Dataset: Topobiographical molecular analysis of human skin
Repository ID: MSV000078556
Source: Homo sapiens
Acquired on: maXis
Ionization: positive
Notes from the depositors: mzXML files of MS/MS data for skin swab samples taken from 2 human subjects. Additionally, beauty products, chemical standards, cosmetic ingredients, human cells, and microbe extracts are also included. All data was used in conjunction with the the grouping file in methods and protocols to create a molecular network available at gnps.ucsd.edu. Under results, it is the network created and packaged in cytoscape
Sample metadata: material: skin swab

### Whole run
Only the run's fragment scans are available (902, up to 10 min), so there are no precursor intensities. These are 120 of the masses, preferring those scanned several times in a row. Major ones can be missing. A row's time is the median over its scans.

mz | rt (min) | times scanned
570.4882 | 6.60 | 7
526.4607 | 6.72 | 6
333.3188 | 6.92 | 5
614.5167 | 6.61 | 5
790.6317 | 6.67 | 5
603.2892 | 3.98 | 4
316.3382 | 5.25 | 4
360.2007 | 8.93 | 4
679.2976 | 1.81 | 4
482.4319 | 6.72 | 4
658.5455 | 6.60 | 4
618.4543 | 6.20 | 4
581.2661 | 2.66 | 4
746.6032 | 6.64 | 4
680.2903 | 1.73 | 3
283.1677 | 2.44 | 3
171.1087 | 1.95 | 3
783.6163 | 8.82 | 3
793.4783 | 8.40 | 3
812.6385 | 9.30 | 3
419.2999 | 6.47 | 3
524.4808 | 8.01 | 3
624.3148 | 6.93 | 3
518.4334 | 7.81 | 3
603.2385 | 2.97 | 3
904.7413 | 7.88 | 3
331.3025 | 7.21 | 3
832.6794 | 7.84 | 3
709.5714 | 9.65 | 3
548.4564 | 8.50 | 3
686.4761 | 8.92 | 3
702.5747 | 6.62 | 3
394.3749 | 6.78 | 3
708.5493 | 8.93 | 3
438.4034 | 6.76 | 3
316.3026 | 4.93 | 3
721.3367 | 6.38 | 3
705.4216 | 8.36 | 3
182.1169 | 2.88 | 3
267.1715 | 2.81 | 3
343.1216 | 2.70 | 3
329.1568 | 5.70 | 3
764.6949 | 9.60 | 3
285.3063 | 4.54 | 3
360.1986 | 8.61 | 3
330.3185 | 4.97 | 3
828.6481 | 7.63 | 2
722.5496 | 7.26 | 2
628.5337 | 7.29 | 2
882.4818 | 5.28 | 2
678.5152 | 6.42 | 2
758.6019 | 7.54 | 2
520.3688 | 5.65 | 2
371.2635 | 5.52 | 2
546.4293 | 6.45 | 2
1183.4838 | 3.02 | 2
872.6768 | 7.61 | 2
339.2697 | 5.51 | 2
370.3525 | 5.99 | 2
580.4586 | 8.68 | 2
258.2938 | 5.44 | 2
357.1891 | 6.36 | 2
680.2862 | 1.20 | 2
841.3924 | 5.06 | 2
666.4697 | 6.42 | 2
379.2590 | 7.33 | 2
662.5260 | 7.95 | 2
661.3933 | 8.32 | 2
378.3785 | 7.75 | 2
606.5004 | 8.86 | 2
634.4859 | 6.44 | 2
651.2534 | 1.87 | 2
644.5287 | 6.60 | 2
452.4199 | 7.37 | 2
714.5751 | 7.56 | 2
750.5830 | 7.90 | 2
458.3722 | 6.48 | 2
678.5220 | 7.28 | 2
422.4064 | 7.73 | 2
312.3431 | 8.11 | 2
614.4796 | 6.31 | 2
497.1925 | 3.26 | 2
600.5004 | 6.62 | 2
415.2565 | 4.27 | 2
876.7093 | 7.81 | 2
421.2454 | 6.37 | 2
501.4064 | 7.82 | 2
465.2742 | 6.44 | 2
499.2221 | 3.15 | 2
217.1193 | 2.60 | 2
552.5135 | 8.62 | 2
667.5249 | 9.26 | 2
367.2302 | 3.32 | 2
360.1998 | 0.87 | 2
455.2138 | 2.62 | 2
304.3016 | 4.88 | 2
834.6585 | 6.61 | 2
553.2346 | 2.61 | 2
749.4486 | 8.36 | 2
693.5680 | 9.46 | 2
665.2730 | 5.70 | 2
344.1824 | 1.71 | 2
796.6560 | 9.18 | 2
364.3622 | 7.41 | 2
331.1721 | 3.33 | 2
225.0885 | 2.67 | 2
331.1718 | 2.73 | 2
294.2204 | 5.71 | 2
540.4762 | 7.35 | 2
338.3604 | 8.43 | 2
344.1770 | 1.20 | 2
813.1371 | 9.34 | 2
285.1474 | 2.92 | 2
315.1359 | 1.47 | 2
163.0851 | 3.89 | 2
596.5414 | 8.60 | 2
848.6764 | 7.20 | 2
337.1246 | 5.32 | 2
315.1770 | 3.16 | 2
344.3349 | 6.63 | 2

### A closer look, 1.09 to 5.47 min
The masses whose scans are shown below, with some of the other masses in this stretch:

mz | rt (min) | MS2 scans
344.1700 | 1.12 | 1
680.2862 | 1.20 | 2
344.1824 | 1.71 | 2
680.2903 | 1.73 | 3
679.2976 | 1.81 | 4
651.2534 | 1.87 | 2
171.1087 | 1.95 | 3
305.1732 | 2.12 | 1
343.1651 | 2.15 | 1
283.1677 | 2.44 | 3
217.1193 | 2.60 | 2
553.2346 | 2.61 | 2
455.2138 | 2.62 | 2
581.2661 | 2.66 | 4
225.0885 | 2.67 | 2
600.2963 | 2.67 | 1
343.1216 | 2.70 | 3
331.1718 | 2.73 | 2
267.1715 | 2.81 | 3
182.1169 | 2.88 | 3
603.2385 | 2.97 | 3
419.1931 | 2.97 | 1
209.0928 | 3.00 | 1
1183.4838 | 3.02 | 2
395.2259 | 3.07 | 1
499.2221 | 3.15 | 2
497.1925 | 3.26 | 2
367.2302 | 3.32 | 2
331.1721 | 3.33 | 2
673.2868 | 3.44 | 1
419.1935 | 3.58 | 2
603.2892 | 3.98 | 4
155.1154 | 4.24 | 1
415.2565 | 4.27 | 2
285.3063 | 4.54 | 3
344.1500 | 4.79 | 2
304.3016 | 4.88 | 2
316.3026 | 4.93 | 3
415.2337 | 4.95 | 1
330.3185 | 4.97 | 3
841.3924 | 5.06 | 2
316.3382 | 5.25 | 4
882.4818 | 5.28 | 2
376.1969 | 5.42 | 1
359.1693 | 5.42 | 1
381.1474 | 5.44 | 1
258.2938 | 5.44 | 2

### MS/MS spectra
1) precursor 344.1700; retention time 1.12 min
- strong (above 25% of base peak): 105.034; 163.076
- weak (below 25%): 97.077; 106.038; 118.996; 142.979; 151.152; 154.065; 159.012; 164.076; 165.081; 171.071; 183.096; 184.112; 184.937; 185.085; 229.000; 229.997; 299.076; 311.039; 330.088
Tentative composition C16H26NO7+. A better scan would help confirm this. Estimated probability 0.77.
Peak assignments:
- 184.112 C13H14N+
- 163.076 C10H11O2+ loss of C6H15NO5
- 154.065 C11H8N+
- 118.996 C3H3O5+
- 105.034 C7H5O+

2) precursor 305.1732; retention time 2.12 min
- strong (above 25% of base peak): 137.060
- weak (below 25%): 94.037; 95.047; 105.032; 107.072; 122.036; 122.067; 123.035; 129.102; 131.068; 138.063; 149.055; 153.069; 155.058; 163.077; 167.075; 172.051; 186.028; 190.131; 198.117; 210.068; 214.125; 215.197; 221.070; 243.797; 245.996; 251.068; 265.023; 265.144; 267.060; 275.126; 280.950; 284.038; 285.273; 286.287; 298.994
Tentative composition C18H25O4+. Estimated probability 0.58.
Peak assignments:
- 275.126 C16H19O4+ loss of C2H6
- 265.144 C15H21O4+ loss of C3H4
- 153.069 C12H9+
- 137.060 C8H9O2+ loss of C10H16O2
- 131.068 C6H11O3+ loss of C12H14O
- 107.072 C4H11O3+ loss of C14H14O
- 105.032 C7H5O+

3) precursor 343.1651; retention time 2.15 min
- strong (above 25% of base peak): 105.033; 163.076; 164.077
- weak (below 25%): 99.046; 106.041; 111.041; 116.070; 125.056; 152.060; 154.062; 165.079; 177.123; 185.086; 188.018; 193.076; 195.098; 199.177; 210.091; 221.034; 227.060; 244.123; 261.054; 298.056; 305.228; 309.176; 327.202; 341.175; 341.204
Tentative composition C19H23N2O4+. A better scan would help confirm this. Estimated probability 0.71.
Peak assignments:
- 210.091 C14H12NO+ loss of C5H11NO3
- 195.098 C11H15O3+ loss of C8H8N2O
- 193.076 C13H9N2+ loss of C6H14O4
- 177.123 C7H17N2O3+ loss of C12H6O
- 163.076 C10H11O2+ loss of C9H12N2O2
- 125.056 C2H9N2O4+
- 116.070 C5H10NO2+
- 105.033 C7H5O+

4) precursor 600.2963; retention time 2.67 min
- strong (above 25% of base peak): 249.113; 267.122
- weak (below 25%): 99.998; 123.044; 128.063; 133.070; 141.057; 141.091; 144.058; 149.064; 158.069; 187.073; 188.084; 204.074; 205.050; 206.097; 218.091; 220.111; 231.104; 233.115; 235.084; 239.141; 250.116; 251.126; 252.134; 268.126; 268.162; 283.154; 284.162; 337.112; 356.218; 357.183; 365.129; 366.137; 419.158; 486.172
Tentative composition C29H46NO12+. A better scan would help confirm this. Estimated probability 0.79.
Peak assignments:
- 366.137 C14H24NO10+
- 356.218 C22H30NO3+
- 337.112 C13H21O10+
- 284.162 C18H22NO2+
- 283.154 C15H23O5+
- 267.122 C14H19O5+
- 251.126 C14H19O4+
- 239.141 C17H19O+
- 233.115 C14H17O3+
- 220.111 C16H14N+
- 206.097 C15H12N+
- 205.050 C11H9O4+
- 187.073 C12H11O2+
- 141.091 C8H13O2+
- 123.044 C7H7O2+

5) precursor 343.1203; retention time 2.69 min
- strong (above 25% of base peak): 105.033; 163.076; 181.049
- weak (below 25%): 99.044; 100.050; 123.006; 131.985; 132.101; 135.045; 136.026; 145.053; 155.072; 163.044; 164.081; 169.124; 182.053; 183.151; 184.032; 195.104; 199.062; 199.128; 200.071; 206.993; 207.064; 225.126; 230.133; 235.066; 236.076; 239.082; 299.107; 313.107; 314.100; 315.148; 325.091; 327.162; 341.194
Tentative composition C19H19O6+. A better scan would help confirm this. Estimated probability 0.72.
Peak assignments:
- 207.064 C11H11O4+ loss of C8H8O2
- 181.049 C9H9O4+ loss of C10H10O2
- 163.076 C10H11O2+ loss of C9H8O4
- 105.033 C7H5O+

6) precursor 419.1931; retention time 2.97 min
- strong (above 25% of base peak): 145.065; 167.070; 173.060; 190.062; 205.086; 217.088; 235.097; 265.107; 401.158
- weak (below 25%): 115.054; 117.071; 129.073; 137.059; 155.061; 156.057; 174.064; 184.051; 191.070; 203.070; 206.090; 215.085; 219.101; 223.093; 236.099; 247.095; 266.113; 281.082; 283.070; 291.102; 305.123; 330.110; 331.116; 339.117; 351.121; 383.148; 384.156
Reads as metal adduct ion. Estimated probability 0.56.

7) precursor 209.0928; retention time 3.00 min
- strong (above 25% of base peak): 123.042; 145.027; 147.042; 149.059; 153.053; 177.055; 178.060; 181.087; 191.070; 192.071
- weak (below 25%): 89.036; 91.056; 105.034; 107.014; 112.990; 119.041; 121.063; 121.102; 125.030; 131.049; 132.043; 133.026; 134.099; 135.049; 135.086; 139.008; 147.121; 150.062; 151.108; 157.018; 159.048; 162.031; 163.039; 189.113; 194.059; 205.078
Tentative composition C10H13N2O3+. A better scan would help confirm this.

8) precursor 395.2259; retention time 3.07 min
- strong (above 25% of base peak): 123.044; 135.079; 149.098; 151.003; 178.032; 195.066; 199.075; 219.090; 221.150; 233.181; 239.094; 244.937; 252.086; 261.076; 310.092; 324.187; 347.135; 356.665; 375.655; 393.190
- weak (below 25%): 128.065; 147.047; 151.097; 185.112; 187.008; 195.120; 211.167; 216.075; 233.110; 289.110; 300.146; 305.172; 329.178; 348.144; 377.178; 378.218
Tentative composition C18H35O9+. This ion alone may not settle the call.

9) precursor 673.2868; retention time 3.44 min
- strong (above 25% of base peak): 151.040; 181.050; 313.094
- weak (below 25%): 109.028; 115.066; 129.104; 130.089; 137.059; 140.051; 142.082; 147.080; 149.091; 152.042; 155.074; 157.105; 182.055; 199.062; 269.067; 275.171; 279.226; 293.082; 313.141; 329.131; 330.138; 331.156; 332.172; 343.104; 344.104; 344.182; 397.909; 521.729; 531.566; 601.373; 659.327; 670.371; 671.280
Tentative composition C35H45O13+. Estimated probability 0.58.
Peak assignments:
- 343.104 C15H19O9+
- 331.156 C12H27O10+
- 329.131 C26H17+
- 313.141 C19H21O4+
- 269.067 C12H13O7+
- 181.050 C9H9O4+
- 147.080 C10H11O+
- 137.059 C8H9O2+
- 109.028 C6H5O2+
Possible structures for C35H44O13 [M+H]+ (probability):
- COc1cc(C(=O)OC2C(OCC3(C)CCCC4(C)C5=C(CCC34)C(=O)C3=C(C)C(=O)OC3C5)OC(CO)C(O)C2O)cc(OC)c1O: 0.14
- not listed: 0.86

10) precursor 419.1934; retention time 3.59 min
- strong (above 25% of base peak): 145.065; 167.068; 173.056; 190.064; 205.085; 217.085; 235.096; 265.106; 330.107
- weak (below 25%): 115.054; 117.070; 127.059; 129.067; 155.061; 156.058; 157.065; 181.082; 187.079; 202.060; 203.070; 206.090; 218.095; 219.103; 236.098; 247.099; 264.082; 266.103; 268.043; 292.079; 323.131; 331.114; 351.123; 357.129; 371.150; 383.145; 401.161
Reads as metal adduct ion. Estimated probability 0.56.

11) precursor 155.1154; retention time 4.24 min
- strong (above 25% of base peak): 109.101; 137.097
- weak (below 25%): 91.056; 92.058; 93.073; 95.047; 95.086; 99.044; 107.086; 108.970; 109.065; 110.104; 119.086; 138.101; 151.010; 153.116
Ion C8H15N2O+, likely [M+H]+ of C8H14N2O; structure open.

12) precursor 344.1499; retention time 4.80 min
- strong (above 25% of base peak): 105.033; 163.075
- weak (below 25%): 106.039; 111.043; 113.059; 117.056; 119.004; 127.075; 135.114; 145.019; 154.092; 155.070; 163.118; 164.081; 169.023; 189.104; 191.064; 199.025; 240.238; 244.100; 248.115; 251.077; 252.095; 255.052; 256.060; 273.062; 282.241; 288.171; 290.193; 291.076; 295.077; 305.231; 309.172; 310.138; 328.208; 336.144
Tentative composition C19H22NO5+. Estimated probability 0.54.
Peak assignments:
- 163.075 C10H11O2+ loss of C9H11NO3
- 155.070 C8H11O3+ loss of C11H11NO2
- 127.075 C7H11O2+
- 117.056 C5H9O3+
- 113.059 C6H9O2+
- 111.043 C6H7O2+
- 105.033 C7H5O+

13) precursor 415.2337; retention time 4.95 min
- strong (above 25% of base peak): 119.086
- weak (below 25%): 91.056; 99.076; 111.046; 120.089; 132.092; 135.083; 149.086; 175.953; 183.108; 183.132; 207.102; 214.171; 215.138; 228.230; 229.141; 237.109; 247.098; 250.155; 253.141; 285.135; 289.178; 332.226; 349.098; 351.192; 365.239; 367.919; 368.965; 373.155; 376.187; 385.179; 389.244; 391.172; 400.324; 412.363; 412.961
Tentative composition C27H31N2O2+. A better scan would help confirm this. Estimated probability 0.60.
Peak assignments:
- 285.135 C20H17N2+ loss of C7H14O2
- 250.155 C18H20N+ loss of C9H11NO2
- 119.086 C9H11+

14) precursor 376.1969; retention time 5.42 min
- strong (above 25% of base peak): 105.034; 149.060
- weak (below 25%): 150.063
Ion C17H30NO8+, likely [M+NH4]+ of C17H26O8; structure open. Estimated probability 0.86.
Peak assignments:
- 149.060 C9H9O2+
- 105.034 C7H5O+
Possible structures for C17H26O8 [M+NH4]+ (probability):
- O=C(OCCOCCOCCOCCOCCOO)c1ccccc1 (in silico): 0.11
- not listed: 0.89

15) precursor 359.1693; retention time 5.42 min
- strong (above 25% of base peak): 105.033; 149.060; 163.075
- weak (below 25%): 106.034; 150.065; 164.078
Comes out with scan 14, and together they fit one molecule, C17H26O8, as [M+NH4]+ there and [M+H]+ here. The ion is then C17H27O8+.
Peak assignments:
- 163.075 C10H11O2+ loss of C7H16O6
- 149.060 C9H9O2+
- 105.033 C7H5O+

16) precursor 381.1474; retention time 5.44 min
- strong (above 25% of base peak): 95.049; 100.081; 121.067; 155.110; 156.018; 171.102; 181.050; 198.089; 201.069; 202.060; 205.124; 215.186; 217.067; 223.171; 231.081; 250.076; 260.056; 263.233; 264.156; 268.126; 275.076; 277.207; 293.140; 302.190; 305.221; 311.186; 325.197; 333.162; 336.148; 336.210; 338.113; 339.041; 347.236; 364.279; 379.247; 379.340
Tentative composition C17H26NaO8+. This ion alone may not settle the call.

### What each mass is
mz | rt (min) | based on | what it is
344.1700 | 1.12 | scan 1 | tentatively C16H26NO7+
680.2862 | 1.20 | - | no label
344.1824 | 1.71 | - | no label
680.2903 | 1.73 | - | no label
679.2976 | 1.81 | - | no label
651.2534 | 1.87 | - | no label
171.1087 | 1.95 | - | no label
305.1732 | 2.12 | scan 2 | tentatively C18H25O4+
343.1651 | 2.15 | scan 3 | tentatively C19H23N2O4+
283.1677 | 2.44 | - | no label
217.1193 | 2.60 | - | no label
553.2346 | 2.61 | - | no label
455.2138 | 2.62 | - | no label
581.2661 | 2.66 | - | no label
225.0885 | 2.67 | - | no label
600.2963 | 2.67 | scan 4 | tentatively C29H46NO12+
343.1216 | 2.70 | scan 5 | tentatively C19H19O6+
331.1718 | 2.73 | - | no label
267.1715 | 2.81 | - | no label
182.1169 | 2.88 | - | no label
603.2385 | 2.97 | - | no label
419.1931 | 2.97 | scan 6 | probably a metal adduct ion
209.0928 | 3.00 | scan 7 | tentatively C10H13N2O3+
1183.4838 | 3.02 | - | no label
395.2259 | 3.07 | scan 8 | tentatively C18H35O9+
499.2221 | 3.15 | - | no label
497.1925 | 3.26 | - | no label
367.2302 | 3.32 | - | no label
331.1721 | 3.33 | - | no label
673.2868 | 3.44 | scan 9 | tentatively C35H45O13+
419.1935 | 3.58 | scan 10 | probably a metal adduct ion
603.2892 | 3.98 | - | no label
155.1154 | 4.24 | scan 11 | probably C8H14N2O [M+H]+
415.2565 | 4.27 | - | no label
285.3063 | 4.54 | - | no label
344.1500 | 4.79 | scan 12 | tentatively C19H22NO5+
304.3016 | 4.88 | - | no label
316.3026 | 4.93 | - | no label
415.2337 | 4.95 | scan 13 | tentatively C27H31N2O2+
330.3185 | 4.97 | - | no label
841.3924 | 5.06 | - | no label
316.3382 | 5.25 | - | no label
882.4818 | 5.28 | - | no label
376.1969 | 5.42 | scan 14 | probably C17H26O8 [M+NH4]+
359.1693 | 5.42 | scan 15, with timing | probably [M+H]+ of the molecule that gives 376.1969 (C17H26O8)
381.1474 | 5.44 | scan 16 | tentatively C17H26NaO8+
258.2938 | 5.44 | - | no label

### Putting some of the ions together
- At 5.42 min, 2 masses probably come from one molecule, C17H26O8: 376.1969 [M+NH4]+ and 359.1693 [M+H]+.